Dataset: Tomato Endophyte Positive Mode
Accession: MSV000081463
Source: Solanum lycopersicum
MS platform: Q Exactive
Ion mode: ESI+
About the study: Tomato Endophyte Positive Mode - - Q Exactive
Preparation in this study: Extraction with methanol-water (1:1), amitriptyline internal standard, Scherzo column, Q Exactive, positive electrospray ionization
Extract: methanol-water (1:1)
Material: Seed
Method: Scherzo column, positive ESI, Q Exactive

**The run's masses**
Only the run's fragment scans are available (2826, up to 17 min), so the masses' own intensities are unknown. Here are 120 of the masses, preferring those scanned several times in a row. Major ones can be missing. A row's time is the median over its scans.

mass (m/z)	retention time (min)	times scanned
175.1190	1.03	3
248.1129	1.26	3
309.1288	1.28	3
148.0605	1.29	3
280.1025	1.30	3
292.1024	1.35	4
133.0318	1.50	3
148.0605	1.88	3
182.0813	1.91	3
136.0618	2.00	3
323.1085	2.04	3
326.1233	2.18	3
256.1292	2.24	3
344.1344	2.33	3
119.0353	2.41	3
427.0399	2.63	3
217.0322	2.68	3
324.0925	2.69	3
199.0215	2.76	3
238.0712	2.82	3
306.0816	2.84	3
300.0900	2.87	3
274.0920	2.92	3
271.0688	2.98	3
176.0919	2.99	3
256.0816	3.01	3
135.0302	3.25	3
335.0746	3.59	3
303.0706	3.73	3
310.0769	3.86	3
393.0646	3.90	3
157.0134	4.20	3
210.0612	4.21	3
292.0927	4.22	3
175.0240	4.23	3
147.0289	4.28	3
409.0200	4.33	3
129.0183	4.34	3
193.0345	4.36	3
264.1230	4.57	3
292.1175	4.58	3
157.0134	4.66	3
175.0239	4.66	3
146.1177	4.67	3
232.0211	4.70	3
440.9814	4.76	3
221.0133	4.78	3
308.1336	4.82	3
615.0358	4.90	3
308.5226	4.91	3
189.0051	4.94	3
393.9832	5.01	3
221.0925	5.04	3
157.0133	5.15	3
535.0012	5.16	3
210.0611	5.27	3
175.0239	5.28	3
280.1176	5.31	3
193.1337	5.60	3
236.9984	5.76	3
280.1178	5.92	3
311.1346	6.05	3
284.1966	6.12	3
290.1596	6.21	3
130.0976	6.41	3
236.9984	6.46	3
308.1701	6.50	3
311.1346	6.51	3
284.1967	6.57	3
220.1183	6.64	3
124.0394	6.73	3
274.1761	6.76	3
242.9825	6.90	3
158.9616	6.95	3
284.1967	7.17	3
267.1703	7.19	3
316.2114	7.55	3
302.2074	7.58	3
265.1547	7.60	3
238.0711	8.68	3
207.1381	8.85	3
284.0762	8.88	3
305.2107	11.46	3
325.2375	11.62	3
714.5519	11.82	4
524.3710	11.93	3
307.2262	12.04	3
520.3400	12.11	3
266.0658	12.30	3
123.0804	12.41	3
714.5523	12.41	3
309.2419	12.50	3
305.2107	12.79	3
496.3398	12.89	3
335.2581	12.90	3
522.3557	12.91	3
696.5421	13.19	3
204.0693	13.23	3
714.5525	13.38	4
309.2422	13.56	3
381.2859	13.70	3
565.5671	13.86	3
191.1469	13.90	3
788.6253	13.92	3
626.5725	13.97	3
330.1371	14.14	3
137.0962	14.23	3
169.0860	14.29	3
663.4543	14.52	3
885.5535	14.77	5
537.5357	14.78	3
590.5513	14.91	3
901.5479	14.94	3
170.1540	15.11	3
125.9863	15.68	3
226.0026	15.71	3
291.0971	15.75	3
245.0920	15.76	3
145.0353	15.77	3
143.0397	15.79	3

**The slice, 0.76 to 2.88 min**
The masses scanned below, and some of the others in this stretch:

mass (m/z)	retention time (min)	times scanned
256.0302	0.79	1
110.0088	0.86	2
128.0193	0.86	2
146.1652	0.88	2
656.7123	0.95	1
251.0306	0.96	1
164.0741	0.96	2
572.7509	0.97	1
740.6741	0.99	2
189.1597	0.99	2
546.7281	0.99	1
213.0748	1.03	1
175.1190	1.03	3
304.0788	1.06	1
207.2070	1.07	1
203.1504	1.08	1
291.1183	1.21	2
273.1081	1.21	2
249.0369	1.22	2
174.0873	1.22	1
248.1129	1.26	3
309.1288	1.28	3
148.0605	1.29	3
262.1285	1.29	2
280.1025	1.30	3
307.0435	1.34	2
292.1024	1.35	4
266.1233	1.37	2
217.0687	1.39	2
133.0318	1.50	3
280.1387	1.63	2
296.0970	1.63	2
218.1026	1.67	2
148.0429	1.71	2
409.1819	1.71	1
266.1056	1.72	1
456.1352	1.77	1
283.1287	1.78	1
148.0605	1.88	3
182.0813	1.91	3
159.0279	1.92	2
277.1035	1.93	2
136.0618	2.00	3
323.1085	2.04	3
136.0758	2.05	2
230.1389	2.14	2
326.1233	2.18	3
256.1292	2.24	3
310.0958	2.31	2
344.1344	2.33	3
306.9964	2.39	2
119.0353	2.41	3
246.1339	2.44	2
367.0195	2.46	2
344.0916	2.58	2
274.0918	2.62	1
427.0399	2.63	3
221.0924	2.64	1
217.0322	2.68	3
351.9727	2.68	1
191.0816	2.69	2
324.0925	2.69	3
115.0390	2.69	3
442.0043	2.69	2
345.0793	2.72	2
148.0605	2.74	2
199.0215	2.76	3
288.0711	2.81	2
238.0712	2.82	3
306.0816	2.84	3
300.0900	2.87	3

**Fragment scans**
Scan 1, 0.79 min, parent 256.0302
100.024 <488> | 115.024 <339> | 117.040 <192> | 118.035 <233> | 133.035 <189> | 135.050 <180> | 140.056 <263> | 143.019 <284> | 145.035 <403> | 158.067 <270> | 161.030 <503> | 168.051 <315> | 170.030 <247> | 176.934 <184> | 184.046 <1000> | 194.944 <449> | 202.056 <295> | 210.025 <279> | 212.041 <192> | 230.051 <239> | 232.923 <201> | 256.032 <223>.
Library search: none. No formula scored well. Mass differences fit CO2 to 212.041, CH2O2 to 210.025, C3H2O3 to 170.030.

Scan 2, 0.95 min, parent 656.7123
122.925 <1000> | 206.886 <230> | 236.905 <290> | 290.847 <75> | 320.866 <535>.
Likely inorganic or metal-containing ion. (p = 0.80)

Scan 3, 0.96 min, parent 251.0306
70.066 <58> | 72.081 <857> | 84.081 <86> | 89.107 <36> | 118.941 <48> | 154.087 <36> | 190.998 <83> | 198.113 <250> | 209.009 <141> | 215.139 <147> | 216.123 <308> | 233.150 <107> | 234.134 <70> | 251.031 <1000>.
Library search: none. No formula scored well.

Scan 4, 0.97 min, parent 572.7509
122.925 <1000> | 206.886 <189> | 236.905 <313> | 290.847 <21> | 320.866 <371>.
Likely inorganic or metal-containing ion. (p = 0.80)

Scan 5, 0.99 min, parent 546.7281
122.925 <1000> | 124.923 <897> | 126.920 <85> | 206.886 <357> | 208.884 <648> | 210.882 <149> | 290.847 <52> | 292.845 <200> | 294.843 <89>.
Likely inorganic or metal-containing ion. (p = 0.80)

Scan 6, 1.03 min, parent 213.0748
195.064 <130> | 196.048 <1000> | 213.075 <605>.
C9H10N4NaO+; most likely C9H10N4O as [M+Na]+. No structure assigned. This scan alone may not settle the call. (p = 0.74).
Fragment ions: 213.075 C9H10N4NaO+ precursor; 196.048 C9H7N3NaO+ (NH3 lost); 195.064 C9H8N4Na+ (H2O lost)

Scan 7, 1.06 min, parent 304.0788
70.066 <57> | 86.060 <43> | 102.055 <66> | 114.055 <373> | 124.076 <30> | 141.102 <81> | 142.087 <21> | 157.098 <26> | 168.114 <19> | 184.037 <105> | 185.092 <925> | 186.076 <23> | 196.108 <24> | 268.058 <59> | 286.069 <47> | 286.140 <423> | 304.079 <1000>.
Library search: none. No formula scored well. Low-mass fragments fit 141.102 C7H13N2O+, 114.055 C5H8NO2+, 102.055 C4H8NO2+, 70.066 C4H8N+.

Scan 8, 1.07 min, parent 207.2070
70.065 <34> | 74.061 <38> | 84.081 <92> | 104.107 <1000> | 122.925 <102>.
Tentative composition C10H27N2O2+. (p = 0.77).
Fragment ions: 104.107 C5H14NO+ (C5H13NO lost); 84.081 C5H10N+

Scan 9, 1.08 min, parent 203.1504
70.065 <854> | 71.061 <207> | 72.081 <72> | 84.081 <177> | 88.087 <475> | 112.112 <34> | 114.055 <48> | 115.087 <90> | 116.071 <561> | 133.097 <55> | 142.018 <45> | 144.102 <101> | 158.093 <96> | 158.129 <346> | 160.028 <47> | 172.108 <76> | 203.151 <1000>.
[M+H]+ of C8H18N4O2; best candidate, uncertain: Symmetric dimethylarginine, CN=C(NC)NCCCC(N)C(=O)O. (p = 0.52).
Fragment ions: 203.151 C8H19N4O2+ precursor; 172.108 C7H14N3O2+ (CH5N lost); 158.129 C7H16N3O+ (CH3NO lost); 158.093 C6H12N3O2+ (C2H7N lost); 144.102 C7H14NO2+ (CH5N3 lost); 133.097 C5H13N2O2+ (C3H6N2 lost); 116.071 C5H10NO2+ (C3H9N3 lost); 115.087 C5H11N2O+ (C3H8N2O lost); 114.055 C5H8NO2+ (C3H11N3 lost); 88.087 C3H10N3+ (C5H9NO2 lost); 84.081 C5H10N+ (C3H9N3O2 lost); 72.081 C4H10N+ (C4H9N3O2 lost); 71.061 C3H7N2+ (C5H12N2O2 lost); 70.065 C4H8N+ (C4H11N3O2 lost)
Candidates for C8H18N4O2 [M+H]+, with the chance of each: Symmetric dimethylarginine, CN=C(NC)NCCCC(N)C(=O)O: 0.52; N,N-dimethylarginine, [H]N=C(NCCCC(N)C(=O)O)N(C)C: 0.12; other: 0.36

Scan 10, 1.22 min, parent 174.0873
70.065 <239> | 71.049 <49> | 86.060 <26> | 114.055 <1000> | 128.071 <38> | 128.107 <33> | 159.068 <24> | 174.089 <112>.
[M+H]+ of C6H11N3O3; best candidate, uncertain: 2-oxoarginine, N=C(N)NCCCC(=O)C(=O)O. (p = 0.69). Class: Carboxylic acids and derivatives.
Fragment ions: 174.089 C6H12N3O3+ precursor; 114.055 C5H8NO2+ (CH4N2O lost); 71.049 C4H7O+ (C2H5N3O2 lost); 70.065 C4H8N+ (C2H4N2O3 lost)
Candidates for C6H11N3O3 [M+H]+, with the chance of each: 2-oxoarginine, N=C(N)NCCCC(=O)C(=O)O: 0.69; other: 0.31

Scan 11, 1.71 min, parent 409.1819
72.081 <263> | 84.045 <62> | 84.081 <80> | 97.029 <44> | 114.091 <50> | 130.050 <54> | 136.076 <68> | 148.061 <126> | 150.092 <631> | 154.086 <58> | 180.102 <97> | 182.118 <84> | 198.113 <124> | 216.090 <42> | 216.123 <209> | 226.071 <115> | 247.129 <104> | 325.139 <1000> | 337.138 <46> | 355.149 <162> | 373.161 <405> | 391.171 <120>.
C16H29N2O10+; most likely C16H28N2O10 as [M+H]+. No structure assigned. (p = 0.96). Class: Carboxylic acids and derivatives.
Fragment ions: 391.171 C16H27N2O9+ (H2O lost); 373.161 C16H25N2O8+ (2 H2O lost); 355.149 C16H23N2O7+ (3 H2O lost); 325.139 C15H21N2O6+; 247.129 C10H19N2O5+ (C6H10O5 lost); 216.123 C10H18NO4+ (C6H11NO6 lost); 198.113 C10H16NO3+; 182.118 C10H16NO2+; 180.102 C10H14NO2+; 154.086 C8H12NO2+; 150.092 C9H12NO+; 148.061 C5H10NO4+; 136.076 C8H10NO+; 130.050 C5H8NO3+; 114.091 C6H12NO+; 97.029 C5H5O2+; 84.081 C5H10N+; 84.045 C4H6NO+; 72.081 C4H10N+
Candidates for C16H28N2O10 [M+H]+, with the chance of each: N-(1-deoxyfructos-1-yl)-valyl-glutamate, CC(C)C(NCC1(O)OCC(O)C(O)C1O)C(=O)NC(CCC(=O)O)C(=O)O: 0.11; N-(1-deoxyfructos-1-yl)-isoleucyl-aspartate, CCC(C)C(NCC1(O)OCC(O)C(O)C1O)C(=O)NC(CC(=O)O)C(=O)O: 0.03; CC(C)C(NCC(=O)C(O)C(O)C(O)CO)C(=O)NC(CCC(=O)O)C(=O)O (in silico): 0.03; other: 0.83

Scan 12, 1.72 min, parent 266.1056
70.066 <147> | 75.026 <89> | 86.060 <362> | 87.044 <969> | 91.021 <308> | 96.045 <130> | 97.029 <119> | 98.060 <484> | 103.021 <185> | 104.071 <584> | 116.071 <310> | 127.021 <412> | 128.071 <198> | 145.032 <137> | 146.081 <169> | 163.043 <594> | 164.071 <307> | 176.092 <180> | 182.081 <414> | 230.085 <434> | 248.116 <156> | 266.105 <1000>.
C10H20NO5S+; most likely C10H19NO5S as [M+H]+. No structure assigned. (p = 0.88).
Fragment ions: 266.105 C10H20NO5S+ precursor; 230.085 C10H16NO3S+ (2 H2O lost); 182.081 C9H12NO3+; 176.092 C7H14NO4+ (C3H6OS lost); 164.071 C9H10NO2+; 163.043 C6H11O3S+ (C4H9NO2 lost); 146.081 C6H12NO3+ (C4H8O2S lost); 145.032 C6H9O2S+ (C4H11NO3 lost); 128.071 C6H10NO2+ (C4H10O3S lost); 127.021 C6H7OS+; 116.071 C5H10NO2+ (C5H10O3S lost); 104.071 C4H10NO2+ (C6H10O3S lost); 103.021 C4H7OS+ (C6H13NO4 lost); 98.060 C5H8NO+ (C5H12O4S lost); 97.029 C5H5O2+; 96.045 C5H6NO+; 91.021 C3H7OS+ (C7H13NO4 lost); 87.044 C4H7O2+ (C6H13NO3S lost); 86.060 C4H8NO+ (C6H12O4S lost); 75.026 C3H7S+ (C7H13NO5 lost); 70.066 C4H8N+ (C6H12O5S lost)

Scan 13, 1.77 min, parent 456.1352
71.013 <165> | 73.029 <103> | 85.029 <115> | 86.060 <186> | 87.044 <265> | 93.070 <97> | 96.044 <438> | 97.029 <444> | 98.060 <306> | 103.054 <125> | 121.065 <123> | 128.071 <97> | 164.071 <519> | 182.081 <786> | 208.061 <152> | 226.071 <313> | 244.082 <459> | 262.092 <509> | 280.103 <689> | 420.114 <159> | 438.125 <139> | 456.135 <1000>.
Ion formula C16H26NO14+; adduct and structure open. (p = 0.95).
Fragment ions: 456.135 C16H26NO14+ precursor; 438.125 C16H24NO13+ (H2O lost); 420.114 C16H22NO12+ (2 H2O lost); 280.103 C10H18NO8+ (C6H8O6 lost); 262.092 C10H16NO7+ (C6H10O7 lost); 244.082 C10H14NO6+; 226.071 C10H12NO5+; 208.061 C10H10NO4+; 182.081 C9H12NO3+; 164.071 C9H10NO2+; 128.071 C6H10NO2+; 121.065 C8H9O+; 103.054 C8H7+; 98.060 C5H8NO+; 97.029 C5H5O2+; 96.044 C5H6NO+; 93.070 C7H9+; 87.044 C4H7O2+; 86.060 C4H8NO+; 85.029 C4H5O2+; 73.029 C3H5O2+; 71.013 C3H3O2+

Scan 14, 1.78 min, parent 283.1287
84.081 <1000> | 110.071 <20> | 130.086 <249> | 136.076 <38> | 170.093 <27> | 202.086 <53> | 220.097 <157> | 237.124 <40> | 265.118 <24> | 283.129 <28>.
C13H19N2O5+; most likely C13H18N2O5 as [M+H]+. No structure assigned. (p = 0.96).
Fragment ions: 283.129 C13H19N2O5+ precursor; 237.124 C12H17N2O3+ (CH2O2 lost); 220.097 C12H14NO3+ (CH5NO2 lost); 202.086 C12H12NO2+; 130.086 C6H12NO2+ (C7H7NO3 lost); 84.081 C5H10N+ (C8H9NO5 lost)

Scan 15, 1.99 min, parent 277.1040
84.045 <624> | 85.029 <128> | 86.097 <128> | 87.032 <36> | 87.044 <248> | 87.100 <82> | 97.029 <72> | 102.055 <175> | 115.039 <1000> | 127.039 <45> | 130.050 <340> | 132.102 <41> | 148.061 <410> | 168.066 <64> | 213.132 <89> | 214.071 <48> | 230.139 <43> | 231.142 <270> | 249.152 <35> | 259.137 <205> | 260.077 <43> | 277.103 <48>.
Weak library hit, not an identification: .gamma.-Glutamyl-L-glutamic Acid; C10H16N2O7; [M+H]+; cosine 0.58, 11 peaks. Ranked ion formulas (unconfirmed): C10H17N2O7+, score 0.39. Mass differences fit C5H7NO3 to 148.061. Low-mass fragments fit 168.066 C8H10NO3+, 148.061 C5H10NO4+, 130.050 C5H8NO3+, 115.039 C5H7O3+, 102.055 C4H8NO2+, 97.029 C5H5O2+, 87.044 C4H7O2+, 86.097 C5H12N+, 85.029 C4H5O2+, 84.045 C4H6NO+.

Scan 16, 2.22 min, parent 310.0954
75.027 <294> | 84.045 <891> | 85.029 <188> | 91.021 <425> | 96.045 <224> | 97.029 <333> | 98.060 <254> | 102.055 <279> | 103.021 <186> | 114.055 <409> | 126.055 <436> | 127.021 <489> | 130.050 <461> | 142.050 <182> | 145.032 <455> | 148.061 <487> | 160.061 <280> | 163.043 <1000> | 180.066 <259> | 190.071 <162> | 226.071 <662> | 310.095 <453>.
Tentative composition C11H20NO7S+. (p = 0.59).
Fragment ions: 310.095 C11H20NO7S+ precursor; 226.071 C10H12NO5+; 190.071 C7H12NO5+ (C4H8O2S lost); 180.066 C9H10NO3+; 163.043 C6H11O3S+ (C5H9NO4 lost); 160.061 C6H10NO4+ (C5H10O3S lost); 148.061 C5H10NO4+ (C6H10O3S lost); 145.032 C6H9O2S+ (C5H11NO5 lost); 142.050 C6H8NO3+ (C5H12O4S lost); 130.050 C5H8NO3+ (C6H12O4S lost); 127.021 C6H7OS+ (C5H13NO6 lost); 126.055 C6H8NO2+ (C5H12O5S lost); 114.055 C5H8NO2+ (C6H12O5S lost); 103.021 C4H7OS+; 102.055 C4H8NO2+; 98.060 C5H8NO+; 97.029 C5H5O2+; 96.045 C5H6NO+; 91.021 C3H7OS+; 85.029 C4H5O2+; 84.045 C4H6NO+; 75.027 C3H7S+

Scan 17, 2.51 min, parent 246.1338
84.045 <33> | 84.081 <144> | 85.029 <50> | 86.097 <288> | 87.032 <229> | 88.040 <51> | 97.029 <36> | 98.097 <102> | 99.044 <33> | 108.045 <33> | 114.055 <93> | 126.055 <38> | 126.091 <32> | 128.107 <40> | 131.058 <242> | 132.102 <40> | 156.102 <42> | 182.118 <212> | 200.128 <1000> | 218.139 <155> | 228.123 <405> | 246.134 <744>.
Ion formula C11H20NO5+; adduct and structure open. (p = 1.00).
Fragment ions: 246.134 C11H20NO5+ precursor; 228.123 C11H18NO4+ (H2O lost); 218.139 C10H20NO4+ (CO lost); 200.128 C10H18NO3+ (CH2O2 lost); 182.118 C10H16NO2+ (CH2O2 + H2O lost); 156.102 C8H14NO2+ (C3H6O3 lost); 132.102 C6H14NO2+ (C5H6O3 lost); 128.107 C7H14NO+ (C4H6O4 lost); 114.055 C5H8NO2+ (C6H12O3 lost); 98.097 C6H12N+ (C5H8O5 lost); 88.040 C3H6NO2+ (C8H14O3 lost); 86.097 C5H12N+ (C6H8O5 lost); 85.029 C4H5O2+ (C7H15NO3 lost); 84.081 C5H10N+ (C6H10O5 lost)

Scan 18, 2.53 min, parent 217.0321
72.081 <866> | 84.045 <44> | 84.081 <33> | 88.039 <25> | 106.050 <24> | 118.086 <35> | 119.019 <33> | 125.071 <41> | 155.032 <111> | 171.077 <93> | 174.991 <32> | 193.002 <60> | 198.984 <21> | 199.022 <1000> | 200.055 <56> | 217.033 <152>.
C6H10NaO7+; most likely C6H10O7 as [M+Na]+. No structure assigned. (p = 0.96).
Fragment ions: 217.033 C6H10NaO7+ precursor; 199.022 C6H8NaO6+ (H2O lost); 155.032 C5H8NaO4+ (CH2O3 lost)
Candidates for C6H10O7 [M+Na]+, with the chance of each: 2,3,4,5-tetrahydroxy-6-oxohexanoic acid, O=CC(O)C(O)C(O)C(O)C(=O)O: 0.26; Glucuronic acid, O=C(O)C1OC(O)C(O)C(O)C1O: 0.08; 2,3,4-trihydroxy-5-(hydroxymethyl)oxolane-2-carboxylic acid, O=C(O)C1(O)OC(CO)C(O)C1O: 0.06; beta-fructuronic acid, O=C(O)C1OC(O)(CO)C(O)C1O: 0.04; other: 0.56

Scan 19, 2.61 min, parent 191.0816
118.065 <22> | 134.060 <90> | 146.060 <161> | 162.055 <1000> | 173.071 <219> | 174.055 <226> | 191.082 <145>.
C10H11N2O2+; most likely C10H10N2O2 as [M+H]+. No structure assigned. (p = 0.88).
Fragment ions: 191.082 C10H11N2O2+ precursor; 174.055 C10H8NO2+ (NH3 lost); 173.071 C10H9N2O+ (H2O lost); 162.055 C9H8NO2+ (CH3N lost); 146.060 C9H8NO+ (CH3NO lost); 134.060 C8H8NO+ (C2H3NO lost)

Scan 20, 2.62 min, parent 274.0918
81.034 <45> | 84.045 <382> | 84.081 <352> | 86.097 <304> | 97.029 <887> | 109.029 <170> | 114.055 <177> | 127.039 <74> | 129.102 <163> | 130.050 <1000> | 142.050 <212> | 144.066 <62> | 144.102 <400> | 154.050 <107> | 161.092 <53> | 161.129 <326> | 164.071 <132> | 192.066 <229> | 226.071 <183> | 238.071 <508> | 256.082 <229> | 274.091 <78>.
Ion formula C11H16NO7+; adduct and structure open. (p = 0.99). Class: Carboxylic acids and derivatives.
Fragment ions: 274.091 C11H16NO7+ precursor; 256.082 C11H14NO6+ (H2O lost); 238.071 C11H12NO5+ (2 H2O lost); 226.071 C10H12NO5+ (CH4O2 lost); 192.066 C10H10NO3+; 164.071 C9H10NO2+ (C2H6O5 lost); 154.050 C7H8NO3+ (C4H8O4 lost); 144.102 C7H14NO2+ (C4H2O5 lost); 144.066 C6H10NO3+ (C5H6O4 lost); 142.050 C6H8NO3+ (C5H8O4 lost); 130.050 C5H8NO3+ (C6H8O4 lost); 127.039 C6H7O3+ (C5H9NO4 lost); 114.055 C5H8NO2+ (C6H8O5 lost); 109.029 C6H5O2+ (C5H11NO5 lost); 97.029 C5H5O2+ (C6H11NO5 lost); 86.097 C5H12N+ (C6H4O7 lost); 84.081 C5H10N+ (C6H6O7 lost); 84.045 C4H6NO+ (C7H10O6 lost); 81.034 C5H5O+ (C6H11NO6 lost)
Candidates for C11H17NO8 [M+H-H2O]+, with the chance of each: N-Fructosyl pyroglutamate, O=C(O)C1CCC(=O)N1CC1(O)OC(CO)C(O)C1O: 0.12; O=C(O)C1CCC(=O)N1CC1(O)OCC(O)C(O)C1O: 0.07; O=C(CN1C(=O)CCC1C(=O)O)C(O)C(O)C(O)CO: 0.04; other: 0.77

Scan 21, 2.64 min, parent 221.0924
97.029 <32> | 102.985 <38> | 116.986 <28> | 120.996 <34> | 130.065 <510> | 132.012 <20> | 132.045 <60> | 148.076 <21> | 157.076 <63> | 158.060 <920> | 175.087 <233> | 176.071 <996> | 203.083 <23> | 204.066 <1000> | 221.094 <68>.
[M+H]+ of C11H12N2O3; best candidate, uncertain: Oxindolylalanine, NC(CC1C(=O)Nc2ccccc21)C(=O)O. (p = 0.60).
Fragment ions: 221.094 C11H13N2O3+ precursor; 204.066 C11H10NO3+ (NH3 lost); 176.071 C10H10NO2+ (CH3NO lost); 175.087 C10H11N2O+ (CH2O2 lost); 158.060 C10H8NO+ (CH5NO2 lost); 157.076 C10H9N2+ (CH2O2 + H2O lost); 132.045 C8H6NO+ (C3H7NO2 lost); 130.065 C9H8N+ (C2H5NO3 lost)
Candidates for C11H12N2O3 [M+H]+, with the chance of each: Oxindolylalanine, NC(CC1C(=O)Nc2ccccc21)C(=O)O: 0.60; 2-amino-3-(5-hydroxy-1H-indol-4-yl)propanoic acid, NC(Cc1c(O)ccc2[nH]ccc12)C(=O)O: 0.04; 3-(4-oxo-2,3-dihydro-1H-quinazolin-2-yl)propanoic acid, O=C(O)CCC1NC(=O)c2ccccc2N1: 0.03; other: 0.33

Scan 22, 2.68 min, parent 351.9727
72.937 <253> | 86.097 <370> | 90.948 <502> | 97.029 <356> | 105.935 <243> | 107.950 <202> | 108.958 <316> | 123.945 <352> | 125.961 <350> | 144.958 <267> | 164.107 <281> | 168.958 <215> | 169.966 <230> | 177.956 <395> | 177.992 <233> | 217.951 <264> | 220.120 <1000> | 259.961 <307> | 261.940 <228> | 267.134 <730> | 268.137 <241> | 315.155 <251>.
Likely inorganic or metal-containing ion. (p = 0.80)

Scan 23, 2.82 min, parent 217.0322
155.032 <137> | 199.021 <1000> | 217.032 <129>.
C6H10NaO7+; most likely C6H10O7 as [M+Na]+. No structure assigned. (p = 0.99).
Fragment ions: 217.032 C6H10NaO7+ precursor; 199.021 C6H8NaO6+ (H2O lost); 155.032 C5H8NaO4+ (CH2O3 lost)
Candidates for C6H10O7 [M+Na]+, with the chance of each: 2,3,4,5-tetrahydroxy-6-oxohexanoic acid, O=CC(O)C(O)C(O)C(O)C(=O)O: 0.22; Glucuronic acid, O=C(O)C1OC(O)C(O)C(O)C1O: 0.06; 2,3,4-trihydroxy-5-(hydroxymethyl)oxolane-2-carboxylic acid, O=C(O)C1(O)OC(CO)C(O)C1O: 0.04; other: 0.68

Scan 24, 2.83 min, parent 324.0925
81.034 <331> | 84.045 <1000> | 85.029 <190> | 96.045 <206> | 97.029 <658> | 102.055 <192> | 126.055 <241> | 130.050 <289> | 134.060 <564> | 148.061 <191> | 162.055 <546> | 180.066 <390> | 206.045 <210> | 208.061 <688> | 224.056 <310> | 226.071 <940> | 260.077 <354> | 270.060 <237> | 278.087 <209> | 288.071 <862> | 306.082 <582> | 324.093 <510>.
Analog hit: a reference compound | O=CC(NC(CCC(=O)O)C(=O)O)C(O)C(O)C(O)CO | [M+H]+ | delta +13.9793 | +O -H2. Formula C11H17NO10, [M+H]+. The link is tentative.
Fragment ions: 324.093 C11H18NO10+ precursor; 306.082 C11H16NO9+ (H2O lost); 288.071 C11H14NO8+ (2 H2O lost); 278.087 C10H16NO8+ (CH2O2 lost); 270.060 C11H12NO7+ (3 H2O lost); 260.077 C10H14NO7+ (CH2O2 + H2O lost); 226.071 C10H12NO5+; 224.056 C10H10NO5+; 208.061 C10H10NO4+; 206.045 C10H8NO4+; 180.066 C9H10NO3+; 148.061 C5H10NO4+ (C6H8O6 lost); 130.050 C5H8NO3+ (C6H10O7 lost); 126.055 C6H8NO2+ (C5H10O8 lost); 102.055 C4H8NO2+; 97.029 C5H5O2+; 85.029 C4H5O2+; 84.045 C4H6NO+

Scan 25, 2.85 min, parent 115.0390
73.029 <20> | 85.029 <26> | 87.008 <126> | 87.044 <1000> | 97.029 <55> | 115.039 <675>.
Ion formula C5H7O3+; adduct and structure open. (p = 1.00).
Fragment ions: 115.039 C5H7O3+ precursor; 97.029 C5H5O2+ (H2O lost); 87.044 C4H7O2+ (CO lost); 87.008 C3H3O3+ (C2H4 lost)

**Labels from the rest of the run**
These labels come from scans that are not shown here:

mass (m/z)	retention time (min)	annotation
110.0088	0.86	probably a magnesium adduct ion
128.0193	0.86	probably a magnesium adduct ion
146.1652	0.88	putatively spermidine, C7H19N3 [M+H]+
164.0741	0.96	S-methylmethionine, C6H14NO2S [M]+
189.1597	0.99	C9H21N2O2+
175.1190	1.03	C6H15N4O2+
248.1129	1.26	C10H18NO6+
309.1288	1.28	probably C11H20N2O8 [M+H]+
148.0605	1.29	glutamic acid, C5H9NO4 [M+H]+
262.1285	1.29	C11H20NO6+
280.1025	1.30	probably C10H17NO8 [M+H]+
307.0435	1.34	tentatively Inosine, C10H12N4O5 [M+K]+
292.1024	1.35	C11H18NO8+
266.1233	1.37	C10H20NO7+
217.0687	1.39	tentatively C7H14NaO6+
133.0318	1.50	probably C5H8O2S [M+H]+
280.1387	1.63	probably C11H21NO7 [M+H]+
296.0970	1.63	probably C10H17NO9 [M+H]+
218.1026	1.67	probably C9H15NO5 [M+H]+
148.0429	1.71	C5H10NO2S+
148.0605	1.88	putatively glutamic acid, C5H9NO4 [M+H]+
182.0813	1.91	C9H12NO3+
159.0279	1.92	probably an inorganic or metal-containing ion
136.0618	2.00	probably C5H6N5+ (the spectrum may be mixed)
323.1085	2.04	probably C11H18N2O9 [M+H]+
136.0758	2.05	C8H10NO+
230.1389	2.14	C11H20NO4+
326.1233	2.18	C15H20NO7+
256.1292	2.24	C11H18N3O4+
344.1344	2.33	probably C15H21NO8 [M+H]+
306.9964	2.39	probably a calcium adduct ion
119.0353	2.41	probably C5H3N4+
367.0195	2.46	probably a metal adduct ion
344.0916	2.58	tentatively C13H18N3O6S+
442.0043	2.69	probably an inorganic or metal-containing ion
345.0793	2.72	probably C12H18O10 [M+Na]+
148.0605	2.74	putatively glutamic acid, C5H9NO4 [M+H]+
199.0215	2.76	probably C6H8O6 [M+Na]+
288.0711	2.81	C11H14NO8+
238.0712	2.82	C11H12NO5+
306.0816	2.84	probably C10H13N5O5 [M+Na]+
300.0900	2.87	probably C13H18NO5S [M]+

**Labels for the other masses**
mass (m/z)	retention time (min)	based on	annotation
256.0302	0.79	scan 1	unknown
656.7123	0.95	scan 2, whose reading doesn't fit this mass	unknown
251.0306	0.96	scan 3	unknown
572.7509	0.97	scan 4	probably an inorganic or metal-containing ion
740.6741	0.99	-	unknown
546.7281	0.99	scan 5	probably an inorganic or metal-containing ion
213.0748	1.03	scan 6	probably C9H10N4O [M+Na]+
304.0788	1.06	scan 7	unknown
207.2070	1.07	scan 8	tentatively C10H27N2O2+
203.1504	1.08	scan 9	tentatively Symmetric dimethylarginine, C8H18N4O2 [M+H]+
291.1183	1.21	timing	probably [M+H-H2O]+ of the molecule that gives 309.1288 (C11H20N2O8)
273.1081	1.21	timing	probably [M+H-2H2O]+ of the molecule that gives 309.1288 (C11H20N2O8)
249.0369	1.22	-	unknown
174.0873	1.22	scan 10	tentatively 2-oxoarginine, C6H11N3O3 [M+H]+
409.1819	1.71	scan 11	probably C16H28N2O10 [M+H]+
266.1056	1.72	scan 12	probably C10H19NO5S [M+H]+
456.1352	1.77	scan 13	C16H26NO14+
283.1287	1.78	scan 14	probably C13H18N2O5 [M+H]+
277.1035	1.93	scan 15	unknown
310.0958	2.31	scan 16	tentatively C11H20NO7S+
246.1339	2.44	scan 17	C11H20NO5+
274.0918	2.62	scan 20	C11H16NO7+
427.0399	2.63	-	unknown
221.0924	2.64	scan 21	tentatively Oxindolylalanine, C11H12N2O3 [M+H]+
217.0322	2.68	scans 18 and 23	probably C6H10O7 [M+Na]+
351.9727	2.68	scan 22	probably an inorganic or metal-containing ion
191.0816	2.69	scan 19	probably C10H10N2O2 [M+H]+
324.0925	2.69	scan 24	probably C11H17NO10 [M+H]+
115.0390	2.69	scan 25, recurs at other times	C5H7O3+ (perhaps background, or a peak's tail)

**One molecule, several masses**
- At 1.28 min, 3 masses probably come from one molecule, C11H20N2O8: 309.1288 [M+H]+, 291.1183 [M+H-H2O]+ and 273.1081 [M+H-2H2O]+.